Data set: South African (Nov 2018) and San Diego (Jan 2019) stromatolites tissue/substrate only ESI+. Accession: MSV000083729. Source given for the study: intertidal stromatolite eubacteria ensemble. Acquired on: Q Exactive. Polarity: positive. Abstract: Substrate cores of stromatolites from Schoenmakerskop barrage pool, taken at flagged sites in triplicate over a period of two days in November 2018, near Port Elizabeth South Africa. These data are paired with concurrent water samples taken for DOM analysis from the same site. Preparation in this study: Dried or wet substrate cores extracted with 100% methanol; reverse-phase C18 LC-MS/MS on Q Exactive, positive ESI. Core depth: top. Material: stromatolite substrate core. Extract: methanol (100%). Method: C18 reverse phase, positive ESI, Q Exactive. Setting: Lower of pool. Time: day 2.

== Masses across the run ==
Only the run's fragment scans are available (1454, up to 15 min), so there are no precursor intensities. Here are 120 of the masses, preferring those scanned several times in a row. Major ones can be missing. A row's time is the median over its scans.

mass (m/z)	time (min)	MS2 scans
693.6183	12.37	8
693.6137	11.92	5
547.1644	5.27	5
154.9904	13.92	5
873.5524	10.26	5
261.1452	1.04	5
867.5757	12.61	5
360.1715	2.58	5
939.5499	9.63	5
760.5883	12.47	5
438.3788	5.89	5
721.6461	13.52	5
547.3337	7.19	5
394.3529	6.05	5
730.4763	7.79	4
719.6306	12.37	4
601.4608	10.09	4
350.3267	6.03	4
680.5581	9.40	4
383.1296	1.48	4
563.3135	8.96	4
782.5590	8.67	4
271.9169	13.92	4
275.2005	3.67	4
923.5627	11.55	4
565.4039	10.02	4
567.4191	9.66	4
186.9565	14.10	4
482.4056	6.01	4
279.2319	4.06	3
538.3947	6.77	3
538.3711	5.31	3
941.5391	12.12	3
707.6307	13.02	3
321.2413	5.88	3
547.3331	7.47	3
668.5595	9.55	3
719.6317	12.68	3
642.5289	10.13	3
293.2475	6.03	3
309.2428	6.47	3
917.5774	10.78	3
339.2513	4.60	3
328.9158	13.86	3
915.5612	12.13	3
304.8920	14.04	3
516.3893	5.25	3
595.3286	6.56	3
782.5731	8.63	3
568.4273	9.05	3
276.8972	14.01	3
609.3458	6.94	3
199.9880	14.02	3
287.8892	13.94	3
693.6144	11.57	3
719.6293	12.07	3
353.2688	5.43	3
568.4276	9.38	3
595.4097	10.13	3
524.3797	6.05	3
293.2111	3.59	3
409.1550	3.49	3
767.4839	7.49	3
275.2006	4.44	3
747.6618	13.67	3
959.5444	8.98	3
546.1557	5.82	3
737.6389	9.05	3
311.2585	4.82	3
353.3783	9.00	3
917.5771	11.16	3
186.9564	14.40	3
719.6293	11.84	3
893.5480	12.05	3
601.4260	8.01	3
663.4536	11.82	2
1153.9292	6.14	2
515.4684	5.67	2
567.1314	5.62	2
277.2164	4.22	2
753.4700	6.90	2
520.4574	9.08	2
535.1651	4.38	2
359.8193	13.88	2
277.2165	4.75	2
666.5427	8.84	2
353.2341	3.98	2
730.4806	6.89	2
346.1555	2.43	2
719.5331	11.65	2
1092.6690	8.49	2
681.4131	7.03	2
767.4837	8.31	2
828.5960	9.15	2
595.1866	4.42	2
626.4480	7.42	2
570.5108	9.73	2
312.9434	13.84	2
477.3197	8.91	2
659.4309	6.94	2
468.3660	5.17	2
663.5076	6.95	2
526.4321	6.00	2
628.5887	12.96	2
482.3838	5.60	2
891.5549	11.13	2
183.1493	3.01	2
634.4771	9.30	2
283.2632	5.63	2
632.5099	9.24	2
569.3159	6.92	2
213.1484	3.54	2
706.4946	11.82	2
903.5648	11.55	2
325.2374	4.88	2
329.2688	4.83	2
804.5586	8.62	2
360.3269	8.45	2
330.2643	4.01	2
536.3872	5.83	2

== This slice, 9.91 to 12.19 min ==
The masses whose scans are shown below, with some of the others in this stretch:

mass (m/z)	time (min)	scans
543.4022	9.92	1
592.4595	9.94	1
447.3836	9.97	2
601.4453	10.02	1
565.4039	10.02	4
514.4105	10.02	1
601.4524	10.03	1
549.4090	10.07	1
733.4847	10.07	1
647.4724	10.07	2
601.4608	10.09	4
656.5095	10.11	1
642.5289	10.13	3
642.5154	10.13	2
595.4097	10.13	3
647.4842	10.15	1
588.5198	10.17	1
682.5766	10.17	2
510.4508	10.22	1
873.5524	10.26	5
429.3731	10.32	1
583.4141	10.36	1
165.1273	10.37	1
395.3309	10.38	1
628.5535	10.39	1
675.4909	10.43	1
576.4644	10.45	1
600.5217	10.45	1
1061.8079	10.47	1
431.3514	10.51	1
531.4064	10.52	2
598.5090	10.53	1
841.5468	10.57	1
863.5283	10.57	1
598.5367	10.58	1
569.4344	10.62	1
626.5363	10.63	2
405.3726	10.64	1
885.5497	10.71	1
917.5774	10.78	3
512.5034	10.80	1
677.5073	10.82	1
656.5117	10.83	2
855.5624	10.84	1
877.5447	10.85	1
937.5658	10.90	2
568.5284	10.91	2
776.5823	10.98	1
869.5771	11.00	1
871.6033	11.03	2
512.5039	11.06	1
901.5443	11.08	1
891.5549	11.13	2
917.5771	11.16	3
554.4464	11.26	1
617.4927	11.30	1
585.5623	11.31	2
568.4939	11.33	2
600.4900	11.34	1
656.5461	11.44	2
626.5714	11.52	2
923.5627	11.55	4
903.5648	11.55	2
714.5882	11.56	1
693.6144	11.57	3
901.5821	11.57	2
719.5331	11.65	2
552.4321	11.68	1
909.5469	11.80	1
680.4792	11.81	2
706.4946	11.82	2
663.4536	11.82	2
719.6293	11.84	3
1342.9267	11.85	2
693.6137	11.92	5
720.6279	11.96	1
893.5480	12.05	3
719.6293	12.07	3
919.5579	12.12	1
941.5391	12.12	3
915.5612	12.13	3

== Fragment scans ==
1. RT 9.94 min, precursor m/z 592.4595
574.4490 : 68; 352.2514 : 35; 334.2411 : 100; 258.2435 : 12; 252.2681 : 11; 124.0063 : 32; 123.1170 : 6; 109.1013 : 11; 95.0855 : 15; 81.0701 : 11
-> Likely formula C32H65NO6S ([M+H]+, ion C32H66NO6S+). (p = 0.92). Likely class: Fatty Acyls.
Ranked candidates for C32H65NO6S [M+H]+: CC(C)CCCCCCCCCCCC(O)C(CS(=O)(=O)O)NC(=O)C(O)CCCCCCCCCCC(C)C, p=0.11; CCCCCCCCCCCCCCC(O)C(CS(=O)(=O)O)NC(=O)C(O)CCCCCCCCCCCCC, p=0.03; other, p=0.86
Peak formulas, by exact mass: 81.0701 C6H9+; 95.0855 C7H11+; 109.1013 C8H13+; 123.1170 C9H15+; 124.0063 C2H6NO3S+; 252.2681 C17H34N+; 258.2435 C15H32NO2+; 334.2411 C17H36NO3S+; 352.2514 C17H38NO4S+; 574.4490 C32H64NO5S+ (H2O lost)

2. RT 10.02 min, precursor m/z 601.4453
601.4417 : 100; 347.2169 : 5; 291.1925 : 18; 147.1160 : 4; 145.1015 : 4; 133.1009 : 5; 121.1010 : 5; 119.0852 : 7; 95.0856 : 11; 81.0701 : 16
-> Tentative composition C35H62NaO6+.
Peak formulas, by exact mass: 81.0701 C6H9+; 95.0856 C7H11+; 119.0852 C9H11+; 121.1010 C9H13+; 133.1009 C10H13+; 145.1015 C11H13+; 147.1160 C11H15+; 291.1925 C16H28NaO3+; 601.4417 C35H62NaO6+ precursor

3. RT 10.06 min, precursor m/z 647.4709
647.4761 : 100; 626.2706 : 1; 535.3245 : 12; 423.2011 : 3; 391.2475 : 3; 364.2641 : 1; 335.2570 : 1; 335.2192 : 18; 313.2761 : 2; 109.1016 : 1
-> Low-mass fragments fit 109.1016 C8H13+.

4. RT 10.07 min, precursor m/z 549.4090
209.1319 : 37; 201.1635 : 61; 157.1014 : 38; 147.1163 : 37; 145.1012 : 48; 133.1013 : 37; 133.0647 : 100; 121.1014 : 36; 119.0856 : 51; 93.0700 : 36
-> Tentative composition C40H53O+. (p = 0.76). Likely class: Prenol lipids.
Peak formulas, by exact mass: 93.0700 C7H9+; 119.0856 C9H11+; 121.1014 C9H13+; 133.0647 C9H9O+; 133.1013 C10H13+; 145.1012 C11H13+; 147.1163 C11H15+; 157.1014 C12H13+; 201.1635 C15H21+; 209.1319 C16H17+

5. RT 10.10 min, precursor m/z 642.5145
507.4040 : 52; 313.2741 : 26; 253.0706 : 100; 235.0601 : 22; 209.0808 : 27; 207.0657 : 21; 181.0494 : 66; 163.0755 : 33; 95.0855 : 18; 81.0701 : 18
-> Low-mass fragments fit 95.0855 C7H11+, 81.0701 C6H9+.

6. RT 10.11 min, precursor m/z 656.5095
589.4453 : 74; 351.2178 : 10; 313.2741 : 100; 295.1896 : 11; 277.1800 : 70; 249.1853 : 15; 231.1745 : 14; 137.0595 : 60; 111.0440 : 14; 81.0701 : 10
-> Likely formula C37H66O8 ([M+NH4]+, ion C37H70NO8+). (p = 0.97).
Peak formulas, by exact mass: 81.0701 C6H9+; 111.0440 C6H7O2+; 137.0595 C8H9O2+; 231.1745 C16H23O+; 249.1853 C16H25O2+; 277.1800 C17H25O3+; 295.1896 C17H27O4+; 313.2741 C19H37O3+; 351.2178 C20H31O5+; 589.4453 C36H61O6+

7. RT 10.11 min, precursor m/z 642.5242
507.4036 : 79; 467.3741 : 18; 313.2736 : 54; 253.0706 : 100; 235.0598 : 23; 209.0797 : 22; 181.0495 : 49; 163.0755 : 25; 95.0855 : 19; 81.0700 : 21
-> Low-mass fragments fit 95.0855 C7H11+, 81.0700 C6H9+.

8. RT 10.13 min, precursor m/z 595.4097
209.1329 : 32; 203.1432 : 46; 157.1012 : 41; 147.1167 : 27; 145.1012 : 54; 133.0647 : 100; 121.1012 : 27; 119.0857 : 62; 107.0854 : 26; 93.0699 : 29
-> Low-mass fragments fit 157.1012 C12H13+, 147.1167 C11H15+, 145.1012 C11H13+, 121.1012 C9H13+, 119.0857 C9H11+, 107.0854 C8H11+, 93.0699 C7H9+. Tentative formulas, best first: C36H55N2O5+, score 0.09.

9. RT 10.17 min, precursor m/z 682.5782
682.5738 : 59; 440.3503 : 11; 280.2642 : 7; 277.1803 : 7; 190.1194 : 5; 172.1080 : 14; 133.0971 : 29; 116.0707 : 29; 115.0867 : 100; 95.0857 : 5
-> Low-mass fragments fit 172.1080 C7H14N3O2+, 133.0971 C5H13N2O2+, 116.0707 C5H10NO2+, 115.0867 C5H11N2O+, 95.0857 C7H11+.

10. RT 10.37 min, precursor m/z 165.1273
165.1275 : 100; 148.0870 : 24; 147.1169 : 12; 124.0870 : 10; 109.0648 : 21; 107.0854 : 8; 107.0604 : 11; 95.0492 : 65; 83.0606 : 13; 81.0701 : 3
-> Composition C11H17O+; not identified further. (p = 1.00).
Peak formulas, by exact mass: 81.0701 C6H9+ (C5H8O lost); 95.0492 C6H7O+ (C5H10 lost); 107.0854 C8H11+ (C3H6O lost); 109.0648 C7H9O+ (C4H8 lost); 147.1169 C11H15+ (H2O lost); 165.1275 C11H17O+ precursor

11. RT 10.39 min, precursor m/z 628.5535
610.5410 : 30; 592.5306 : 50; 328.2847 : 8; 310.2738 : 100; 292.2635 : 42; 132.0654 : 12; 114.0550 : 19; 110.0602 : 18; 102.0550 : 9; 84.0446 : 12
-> Composition C37H74NO6+; not identified further. (p = 0.99).
Peak formulas, by exact mass: 84.0446 C4H6NO+; 102.0550 C4H8NO2+; 110.0602 C6H8NO+; 114.0550 C5H8NO2+; 132.0654 C5H10NO3+; 292.2635 C19H34NO+; 310.2738 C19H36NO2+; 328.2847 C19H38NO3+; 592.5306 C37H70NO4+ (2 H2O lost); 610.5410 C37H72NO5+ (H2O lost)

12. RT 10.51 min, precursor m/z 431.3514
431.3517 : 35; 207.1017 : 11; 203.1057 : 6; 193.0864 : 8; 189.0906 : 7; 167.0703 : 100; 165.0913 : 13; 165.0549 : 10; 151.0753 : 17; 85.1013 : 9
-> Composition C28H47O3+; not identified further. (p = 0.99).
Peak formulas, by exact mass: 85.1013 C6H13+; 151.0753 C9H11O2+; 165.0549 C9H9O3+; 165.0913 C10H13O2+; 167.0703 C9H11O3+; 189.0906 C12H13O2+; 193.0864 C11H13O3+; 207.1017 C12H15O3+; 431.3517 C28H47O3+ precursor

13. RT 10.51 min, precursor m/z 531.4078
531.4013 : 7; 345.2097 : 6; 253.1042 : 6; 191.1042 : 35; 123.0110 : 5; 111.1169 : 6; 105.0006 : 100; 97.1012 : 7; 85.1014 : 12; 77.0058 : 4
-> Likely formula C30H58O5S ([M+H]+, ion C30H59O5S+). (p = 0.94).
Peak formulas, by exact mass: 77.0058 C2H5OS+; 85.1014 C6H13+; 97.1012 C7H13+; 105.0006 C3H5O2S+; 111.1169 C8H15+; 123.0110 C3H7O3S+; 345.2097 C18H33O4S+

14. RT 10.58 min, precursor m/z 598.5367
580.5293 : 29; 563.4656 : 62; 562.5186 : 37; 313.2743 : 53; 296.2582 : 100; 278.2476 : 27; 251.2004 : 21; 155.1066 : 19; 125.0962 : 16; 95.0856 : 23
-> Low-mass fragments fit 155.1066 C9H15O2+, 125.0962 C8H13O+, 95.0856 C7H11+.

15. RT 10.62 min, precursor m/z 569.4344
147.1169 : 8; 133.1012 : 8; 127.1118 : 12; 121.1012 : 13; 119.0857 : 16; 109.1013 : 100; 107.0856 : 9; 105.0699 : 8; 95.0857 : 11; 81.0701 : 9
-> Composition C40H57O2+; not identified further. (p = 1.00). Likely class: Prenol lipids.
Peak formulas, by exact mass: 81.0701 C6H9+; 95.0857 C7H11+; 105.0699 C8H9+; 107.0856 C8H11+; 109.1013 C8H13+; 119.0857 C9H11+; 121.1012 C9H13+; 127.1118 C8H15O+; 133.1012 C10H13+; 147.1169 C11H15+

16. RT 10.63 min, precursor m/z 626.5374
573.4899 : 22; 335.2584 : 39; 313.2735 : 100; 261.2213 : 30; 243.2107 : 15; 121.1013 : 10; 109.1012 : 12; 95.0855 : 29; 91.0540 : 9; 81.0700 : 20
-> Tentative composition C37H72NO6+.
Peak formulas, by exact mass: 81.0700 C6H9+; 91.0540 C7H7+; 95.0855 C7H11+; 109.1012 C8H13+; 121.1013 C9H13+; 243.2107 C18H27+; 261.2213 C18H29O+; 313.2735 C19H37O3+; 335.2584 C21H35O3+; 573.4899 C37H65O4+ (2 H2O + NH3 lost)

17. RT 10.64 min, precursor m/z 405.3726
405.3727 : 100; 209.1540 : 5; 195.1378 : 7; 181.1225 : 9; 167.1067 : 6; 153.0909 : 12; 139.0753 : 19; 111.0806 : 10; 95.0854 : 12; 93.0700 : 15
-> Formula only (level 4): ion C27H49O2+; adduct uncertain.
Peak formulas, by exact mass: 93.0700 C7H9+; 95.0854 C7H11+; 111.0806 C7H11O+; 139.0753 C8H11O2+; 153.0909 C9H13O2+; 167.1067 C10H15O2+; 181.1225 C11H17O2+; 195.1378 C12H19O2+; 209.1540 C13H21O2+; 405.3727 C27H49O2+ precursor

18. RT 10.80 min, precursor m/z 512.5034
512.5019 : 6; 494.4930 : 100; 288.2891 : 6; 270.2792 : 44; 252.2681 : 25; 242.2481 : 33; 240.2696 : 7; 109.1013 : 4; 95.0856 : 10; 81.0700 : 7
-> Likely formula C32H65NO3 ([M+H]+, ion C32H66NO3+). (p = 1.00). Likely class: Sphingolipids.
Peak formulas, by exact mass: 81.0700 C6H9+; 95.0856 C7H11+; 109.1013 C8H13+; 240.2696 C16H34N+; 242.2481 C15H32NO+; 252.2681 C17H34N+; 270.2792 C17H36NO+; 288.2891 C17H38NO2+; 494.4930 C32H64NO2+ (H2O lost); 512.5019 C32H66NO3+ precursor

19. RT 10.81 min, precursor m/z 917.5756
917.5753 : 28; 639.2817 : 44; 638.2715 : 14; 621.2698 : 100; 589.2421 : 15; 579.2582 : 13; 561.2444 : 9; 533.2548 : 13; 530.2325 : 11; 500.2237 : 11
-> Tentative composition C56H77N4O7+. (p = 0.53).
Peak formulas, by exact mass: 500.2237 C34H30NO3+; 530.2325 C35H32NO4+; 579.2582 C34H35N4O5+; 621.2698 C36H37N4O6+; 638.2715 C36H38N4O7+•; 639.2817 C36H39N4O7+; 917.5753 C56H77N4O7+ precursor

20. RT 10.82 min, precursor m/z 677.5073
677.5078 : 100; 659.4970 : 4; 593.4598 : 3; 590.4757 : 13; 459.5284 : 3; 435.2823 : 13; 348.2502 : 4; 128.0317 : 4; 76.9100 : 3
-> Likely formula C37H70N2O7 ([M+Na]+, ion C37H70N2NaO7+). (p = 0.97).
Ranked candidates for C37H70N2O7 [M+Na]+: CC(C)CCCCCCCCCCCC(=O)OC(CCCCCCCCCCCC(C)C)CC(=O)NCC(=O)NC(CO)C(=O)O, p=0.50; NAGlySer 15:0/17:0, CCCCCCCCCCCCCCC(=O)OC(CCCCCCCC)CCCCCCCC(=O)NCC(=O)NC(CO)C(=O)O, p=0.11; CCCC(C)CCCCCCCCCC(CC(=O)NCC(=O)NC(CO)C(=O)O)OC(=O)CCCCCCCCCCCC(C)C, p=0.04; other, p=0.35
Peak formulas, by exact mass: 128.0317 C3H7NNaO3+; 348.2502 C19H35NNaO3+; 435.2823 C22H40N2NaO5+; 659.4970 C37H68N2NaO6+ (H2O lost); 677.5078 C37H70N2NaO7+ precursor

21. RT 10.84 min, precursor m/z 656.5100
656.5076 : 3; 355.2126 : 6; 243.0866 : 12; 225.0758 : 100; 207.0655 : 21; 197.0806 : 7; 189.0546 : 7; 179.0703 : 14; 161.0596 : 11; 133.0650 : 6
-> Likely formula C37H66O8 ([M+NH4]+, ion C37H70NO8+). (p = 0.82). Likely class: Carboxylic acids and derivatives.
Peak formulas, by exact mass: 133.0650 C9H9O+; 161.0596 C10H9O2+; 179.0703 C10H11O3+; 189.0546 C11H9O3+; 197.0806 C10H13O4+; 207.0655 C11H11O4+; 225.0758 C11H13O5+; 243.0866 C11H15O6+; 355.2126 C19H31O6+; 656.5076 C37H70NO8+ precursor

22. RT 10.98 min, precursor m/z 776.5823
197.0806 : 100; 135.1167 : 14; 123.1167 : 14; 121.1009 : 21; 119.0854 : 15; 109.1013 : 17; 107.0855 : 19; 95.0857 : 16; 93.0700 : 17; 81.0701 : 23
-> Low-mass fragments fit 135.1167 C10H15+, 123.1167 C9H15+, 121.1009 C9H13+, 119.0854 C9H11+, 109.1013 C8H13+, 107.0855 C8H11+, 95.0857 C7H11+, 93.0700 C7H9+, 81.0701 C6H9+.

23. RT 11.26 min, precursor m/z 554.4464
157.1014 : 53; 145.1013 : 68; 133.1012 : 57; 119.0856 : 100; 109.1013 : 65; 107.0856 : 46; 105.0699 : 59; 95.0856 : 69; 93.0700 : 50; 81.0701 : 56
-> Low-mass fragments fit 157.1014 C12H13+, 145.1013 C11H13+, 133.1012 C10H13+, 119.0856 C9H11+, 109.1013 C8H13+, 107.0856 C8H11+, 105.0699 C8H9+, 95.0856 C7H11+, 93.0700 C7H9+, 81.0701 C6H9+.

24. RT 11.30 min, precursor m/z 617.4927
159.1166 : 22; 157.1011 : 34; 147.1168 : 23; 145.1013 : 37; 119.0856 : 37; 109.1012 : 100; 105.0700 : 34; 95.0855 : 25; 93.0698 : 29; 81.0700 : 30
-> Tentative formulas, best first: C42H65O3+, score 0.75. If C42H65O3+: fragment formulas: 159.1166 C12H15+, 157.1011 C12H13+, 147.1168 C11H15+, 145.1013 C11H13+, 119.0856 C9H11+, 109.1012 C8H13+, 105.0700 C8H9+, 95.0855 C7H11+, 93.0698 C7H9+, 81.0700 C6H9+.

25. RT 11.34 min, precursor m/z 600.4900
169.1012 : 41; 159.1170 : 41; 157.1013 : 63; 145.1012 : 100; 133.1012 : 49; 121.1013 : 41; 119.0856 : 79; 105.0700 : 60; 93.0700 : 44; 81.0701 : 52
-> Low-mass fragments fit 169.1012 C13H13+, 159.1170 C12H15+, 157.1013 C12H13+, 145.1012 C11H13+, 133.1012 C10H13+, 121.1013 C9H13+, 119.0856 C9H11+, 105.0700 C8H9+, 93.0700 C7H9+, 81.0701 C6H9+. Tentative formulas, best first: C38H67NO2P+, score 0.09.

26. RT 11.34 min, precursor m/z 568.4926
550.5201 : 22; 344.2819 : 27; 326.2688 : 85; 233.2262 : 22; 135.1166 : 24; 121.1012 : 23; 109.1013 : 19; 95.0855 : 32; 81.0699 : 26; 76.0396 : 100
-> Likely formula C34H65NO5 ([M+H]+, ion C34H66NO5+). (p = 0.99). Likely class: Carboxylic acids and derivatives.
Ranked candidates for C34H65NO5 [M+H]+: CC(C)CCCCCCCCCCCC(=O)OC(CCCCCCCCCCCC(C)C)CC(=O)NCC(=O)O, p=0.48; other, p=0.52
Peak formulas, by exact mass: 76.0396 C2H6NO2+; 81.0699 C6H9+; 95.0855 C7H11+; 109.1013 C8H13+; 121.1012 C9H13+; 135.1166 C10H15+; 233.2262 C17H29+; 326.2688 C19H36NO3+

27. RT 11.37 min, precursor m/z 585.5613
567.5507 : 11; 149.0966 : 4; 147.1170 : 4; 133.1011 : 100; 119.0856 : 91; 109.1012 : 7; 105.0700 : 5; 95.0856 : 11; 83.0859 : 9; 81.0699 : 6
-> Tentative composition C40H73O2+. (p = 0.51).
Peak formulas, by exact mass: 81.0699 C6H9+; 83.0859 C6H11+; 95.0856 C7H11+; 105.0700 C8H9+; 109.1012 C8H13+; 119.0856 C9H11+; 133.1011 C10H13+; 147.1170 C11H15+; 567.5507 C40H71O+ (H2O lost)

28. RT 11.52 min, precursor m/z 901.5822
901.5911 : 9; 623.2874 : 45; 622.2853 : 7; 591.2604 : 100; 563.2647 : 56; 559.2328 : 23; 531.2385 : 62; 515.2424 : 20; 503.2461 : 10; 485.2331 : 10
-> Likely formula C56H76N4O6 ([M+H]+, ion C56H77N4O6+). (p = 0.93). Likely class: Tetrapyrroles and derivatives.
Peak formulas, by exact mass: 531.2385 C33H31N4O3+; 559.2328 C34H31N4O4+; 563.2647 C34H35N4O4+; 591.2604 C35H35N4O5+; 623.2874 C36H39N4O6+; 901.5911 C56H77N4O6+ precursor

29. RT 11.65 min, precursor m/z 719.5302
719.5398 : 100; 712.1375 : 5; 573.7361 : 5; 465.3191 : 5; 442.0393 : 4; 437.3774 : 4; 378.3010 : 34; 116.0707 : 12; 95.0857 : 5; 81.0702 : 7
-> Low-mass fragments fit 116.0707 C5H10NO2+, 95.0857 C7H11+, 81.0702 C6H9+.

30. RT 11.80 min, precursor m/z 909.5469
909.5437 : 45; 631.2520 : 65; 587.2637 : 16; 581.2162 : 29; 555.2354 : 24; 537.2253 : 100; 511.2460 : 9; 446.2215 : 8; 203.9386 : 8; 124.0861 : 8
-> Likely formula C55H74N4O6 ([M+Na]+, ion C55H74N4NaO6+). (p = 0.73).
Peak formulas, by exact mass: 555.2354 C33H32N4NaO3+; 581.2162 C34H30N4NaO4+; 631.2520 C35H36N4NaO6+; 909.5437 C55H74N4NaO6+ precursor

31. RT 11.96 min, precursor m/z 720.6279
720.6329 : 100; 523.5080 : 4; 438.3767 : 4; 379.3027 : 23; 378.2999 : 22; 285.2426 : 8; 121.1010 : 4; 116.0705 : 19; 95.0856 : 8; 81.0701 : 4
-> Low-mass fragments fit 121.1010 C9H13+, 116.0705 C5H10NO2+, 95.0856 C7H11+, 81.0701 C6H9+.

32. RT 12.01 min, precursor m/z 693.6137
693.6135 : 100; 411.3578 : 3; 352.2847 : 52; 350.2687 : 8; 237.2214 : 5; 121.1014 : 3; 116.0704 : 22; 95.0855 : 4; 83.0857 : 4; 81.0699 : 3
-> Tentative formulas, best first: C42H81N2O5+, score 0.69. If C42H81N2O5+: assigned product ions: 411.3578 C24H47N2O3+, 352.2847 C21H38NO3+, 350.2687 C21H36NO3+, 237.2214 C16H29O+, 121.1014 C9H13+, 116.0704 C5H10NO2+, 95.0855 C7H11+, 83.0857 C6H11+, 81.0699 C6H9+.

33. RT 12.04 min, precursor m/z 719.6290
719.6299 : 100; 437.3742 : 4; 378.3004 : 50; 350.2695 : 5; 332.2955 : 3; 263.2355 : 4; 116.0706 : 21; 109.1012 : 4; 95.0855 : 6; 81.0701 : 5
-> Tentative composition C44H83N2O5+. (p = 0.52).
Peak formulas, by exact mass: 81.0701 C6H9+; 95.0855 C7H11+; 109.1012 C8H13+; 116.0706 C5H10NO2+; 332.2955 C22H38NO+; 350.2695 C21H36NO3+; 378.3004 C23H40NO3+; 437.3742 C26H49N2O3+; 719.6299 C44H83N2O5+ precursor

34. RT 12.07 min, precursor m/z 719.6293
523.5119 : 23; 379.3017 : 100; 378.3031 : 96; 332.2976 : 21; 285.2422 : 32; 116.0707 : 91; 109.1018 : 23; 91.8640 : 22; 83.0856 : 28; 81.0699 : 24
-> Low-mass fragments fit 116.0707 C5H10NO2+, 109.1018 C8H13+, 83.0856 C6H11+, 81.0699 C6H9+.

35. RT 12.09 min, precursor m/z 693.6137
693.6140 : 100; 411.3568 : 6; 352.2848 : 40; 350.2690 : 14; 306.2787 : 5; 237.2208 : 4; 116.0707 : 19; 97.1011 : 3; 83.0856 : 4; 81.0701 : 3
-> Tentative formulas, best first: C42H81N2O5+, score 0.69. If C42H81N2O5+: peaks explained: 411.3568 C24H47N2O3+, 352.2848 C21H38NO3+, 350.2690 C21H36NO3+, 306.2787 C20H36NO+, 237.2208 C16H29O+, 116.0707 C5H10NO2+, 97.1011 C7H13+, 83.0856 C6H11+, 81.0701 C6H9+.

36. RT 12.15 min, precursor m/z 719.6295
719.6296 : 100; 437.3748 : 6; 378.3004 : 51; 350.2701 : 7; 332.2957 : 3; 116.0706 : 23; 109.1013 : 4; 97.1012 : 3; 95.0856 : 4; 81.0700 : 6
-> Tentative composition C44H83N2O5+. (p = 0.52).
Peak formulas, by exact mass: 81.0700 C6H9+; 95.0856 C7H11+; 97.1012 C7H13+; 109.1013 C8H13+; 116.0706 C5H10NO2+; 332.2957 C22H38NO+; 350.2701 C21H36NO3+; 378.3004 C23H40NO3+; 437.3748 C26H49N2O3+; 719.6296 C44H83N2O5+ precursor

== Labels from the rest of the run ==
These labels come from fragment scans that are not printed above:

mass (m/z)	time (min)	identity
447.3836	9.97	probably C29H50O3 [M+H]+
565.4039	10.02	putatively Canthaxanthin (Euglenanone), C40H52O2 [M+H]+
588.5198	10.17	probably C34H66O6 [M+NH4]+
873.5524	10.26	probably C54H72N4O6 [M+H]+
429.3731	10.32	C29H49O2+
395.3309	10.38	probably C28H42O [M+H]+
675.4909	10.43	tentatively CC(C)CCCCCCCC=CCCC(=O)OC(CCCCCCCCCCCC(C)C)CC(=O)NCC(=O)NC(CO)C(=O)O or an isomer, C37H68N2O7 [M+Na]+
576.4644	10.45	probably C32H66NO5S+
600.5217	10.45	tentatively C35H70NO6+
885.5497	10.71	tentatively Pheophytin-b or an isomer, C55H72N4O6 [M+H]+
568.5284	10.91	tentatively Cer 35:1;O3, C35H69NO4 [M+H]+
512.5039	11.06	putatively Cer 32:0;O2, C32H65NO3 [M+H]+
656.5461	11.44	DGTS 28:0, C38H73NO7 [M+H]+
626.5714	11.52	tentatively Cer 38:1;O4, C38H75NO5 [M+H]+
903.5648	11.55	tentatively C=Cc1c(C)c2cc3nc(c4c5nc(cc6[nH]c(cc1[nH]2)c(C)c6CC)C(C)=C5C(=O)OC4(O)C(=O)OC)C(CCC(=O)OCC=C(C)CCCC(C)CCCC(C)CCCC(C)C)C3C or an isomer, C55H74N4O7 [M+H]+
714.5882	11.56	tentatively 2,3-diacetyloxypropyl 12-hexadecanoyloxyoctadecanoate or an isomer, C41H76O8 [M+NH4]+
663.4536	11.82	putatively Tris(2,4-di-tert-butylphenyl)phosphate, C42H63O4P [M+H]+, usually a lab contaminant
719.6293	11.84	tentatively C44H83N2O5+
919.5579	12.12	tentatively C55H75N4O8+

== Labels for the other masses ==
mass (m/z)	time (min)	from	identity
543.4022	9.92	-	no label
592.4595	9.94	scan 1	probably C32H65NO6S [M+H]+
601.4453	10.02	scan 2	tentatively C35H62NaO6+
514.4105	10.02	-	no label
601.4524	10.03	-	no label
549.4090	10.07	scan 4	tentatively C40H53O+
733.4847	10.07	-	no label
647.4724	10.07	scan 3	no label
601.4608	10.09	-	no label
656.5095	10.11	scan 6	probably C37H66O8 [M+NH4]+
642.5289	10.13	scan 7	no label
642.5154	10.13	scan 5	no label
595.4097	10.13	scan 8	no label
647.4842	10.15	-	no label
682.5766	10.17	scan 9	no label
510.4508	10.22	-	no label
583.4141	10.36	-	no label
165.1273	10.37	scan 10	C11H17O+
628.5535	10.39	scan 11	C37H74NO6+
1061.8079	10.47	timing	probably [2M+H]+ of the molecule that gives 531.4064 (C30H58O5S)
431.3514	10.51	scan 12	C28H47O3+
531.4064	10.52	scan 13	probably C30H58O5S [M+H]+
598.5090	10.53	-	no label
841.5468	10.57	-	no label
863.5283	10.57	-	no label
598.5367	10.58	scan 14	no label
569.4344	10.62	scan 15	C40H57O2+
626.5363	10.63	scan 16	tentatively C37H72NO6+
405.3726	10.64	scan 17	C27H49O2+
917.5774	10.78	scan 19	tentatively C56H77N4O7+
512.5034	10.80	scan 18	probably C32H65NO3 [M+H]+
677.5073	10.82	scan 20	probably C37H70N2O7 [M+Na]+
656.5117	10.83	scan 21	probably C37H66O8 [M+NH4]+
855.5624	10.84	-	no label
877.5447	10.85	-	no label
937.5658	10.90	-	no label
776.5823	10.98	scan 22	no label
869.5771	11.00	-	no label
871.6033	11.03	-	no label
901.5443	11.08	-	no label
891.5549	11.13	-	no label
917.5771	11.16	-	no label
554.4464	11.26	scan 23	no label
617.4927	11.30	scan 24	no label
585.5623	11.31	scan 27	tentatively C40H73O2+
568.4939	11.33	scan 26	probably C34H65NO5 [M+H]+
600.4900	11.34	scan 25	no label
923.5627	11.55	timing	probably [M+Na]+ of the molecule that gives 901.5821 (C56H76N4O6)
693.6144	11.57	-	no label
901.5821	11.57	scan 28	probably C56H76N4O6 [M+H]+
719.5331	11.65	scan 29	no label
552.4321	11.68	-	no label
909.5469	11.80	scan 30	probably C55H74N4O6 [M+Na]+
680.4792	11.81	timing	probably [M+NH4]+ of the molecule that gives 663.4536 (putatively Tris(2,4-di-tert-butylphenyl)phosphate), usually a lab contaminant
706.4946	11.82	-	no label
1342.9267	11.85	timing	probably [2M+NH4]+ of the molecule that gives 663.4536 (putatively Tris(2,4-di-tert-butylphenyl)phosphate), usually a lab contaminant
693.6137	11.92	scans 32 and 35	no label
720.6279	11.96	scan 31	no label
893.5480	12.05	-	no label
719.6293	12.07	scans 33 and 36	tentatively C44H83N2O5+
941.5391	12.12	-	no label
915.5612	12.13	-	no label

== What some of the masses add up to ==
- At 10.52 min, 2 masses probably come from one molecule, C30H58O5S: 531.4064 [M+H]+ and 1061.8079 [2M+H]+.
- At 11.57 min, 2 masses probably come from one molecule, C56H76N4O6: 901.5821 [M+H]+ and 923.5627 [M+Na]+.
- At 11.82 min, 3 masses probably come from one molecule, putatively Tris(2,4-di-tert-butylphenyl)phosphate (C42H63O4P), usually a lab contaminant: 663.4536 [M+H]+, 680.4792 [M+NH4]+ and 1342.9267 [2M+NH4]+.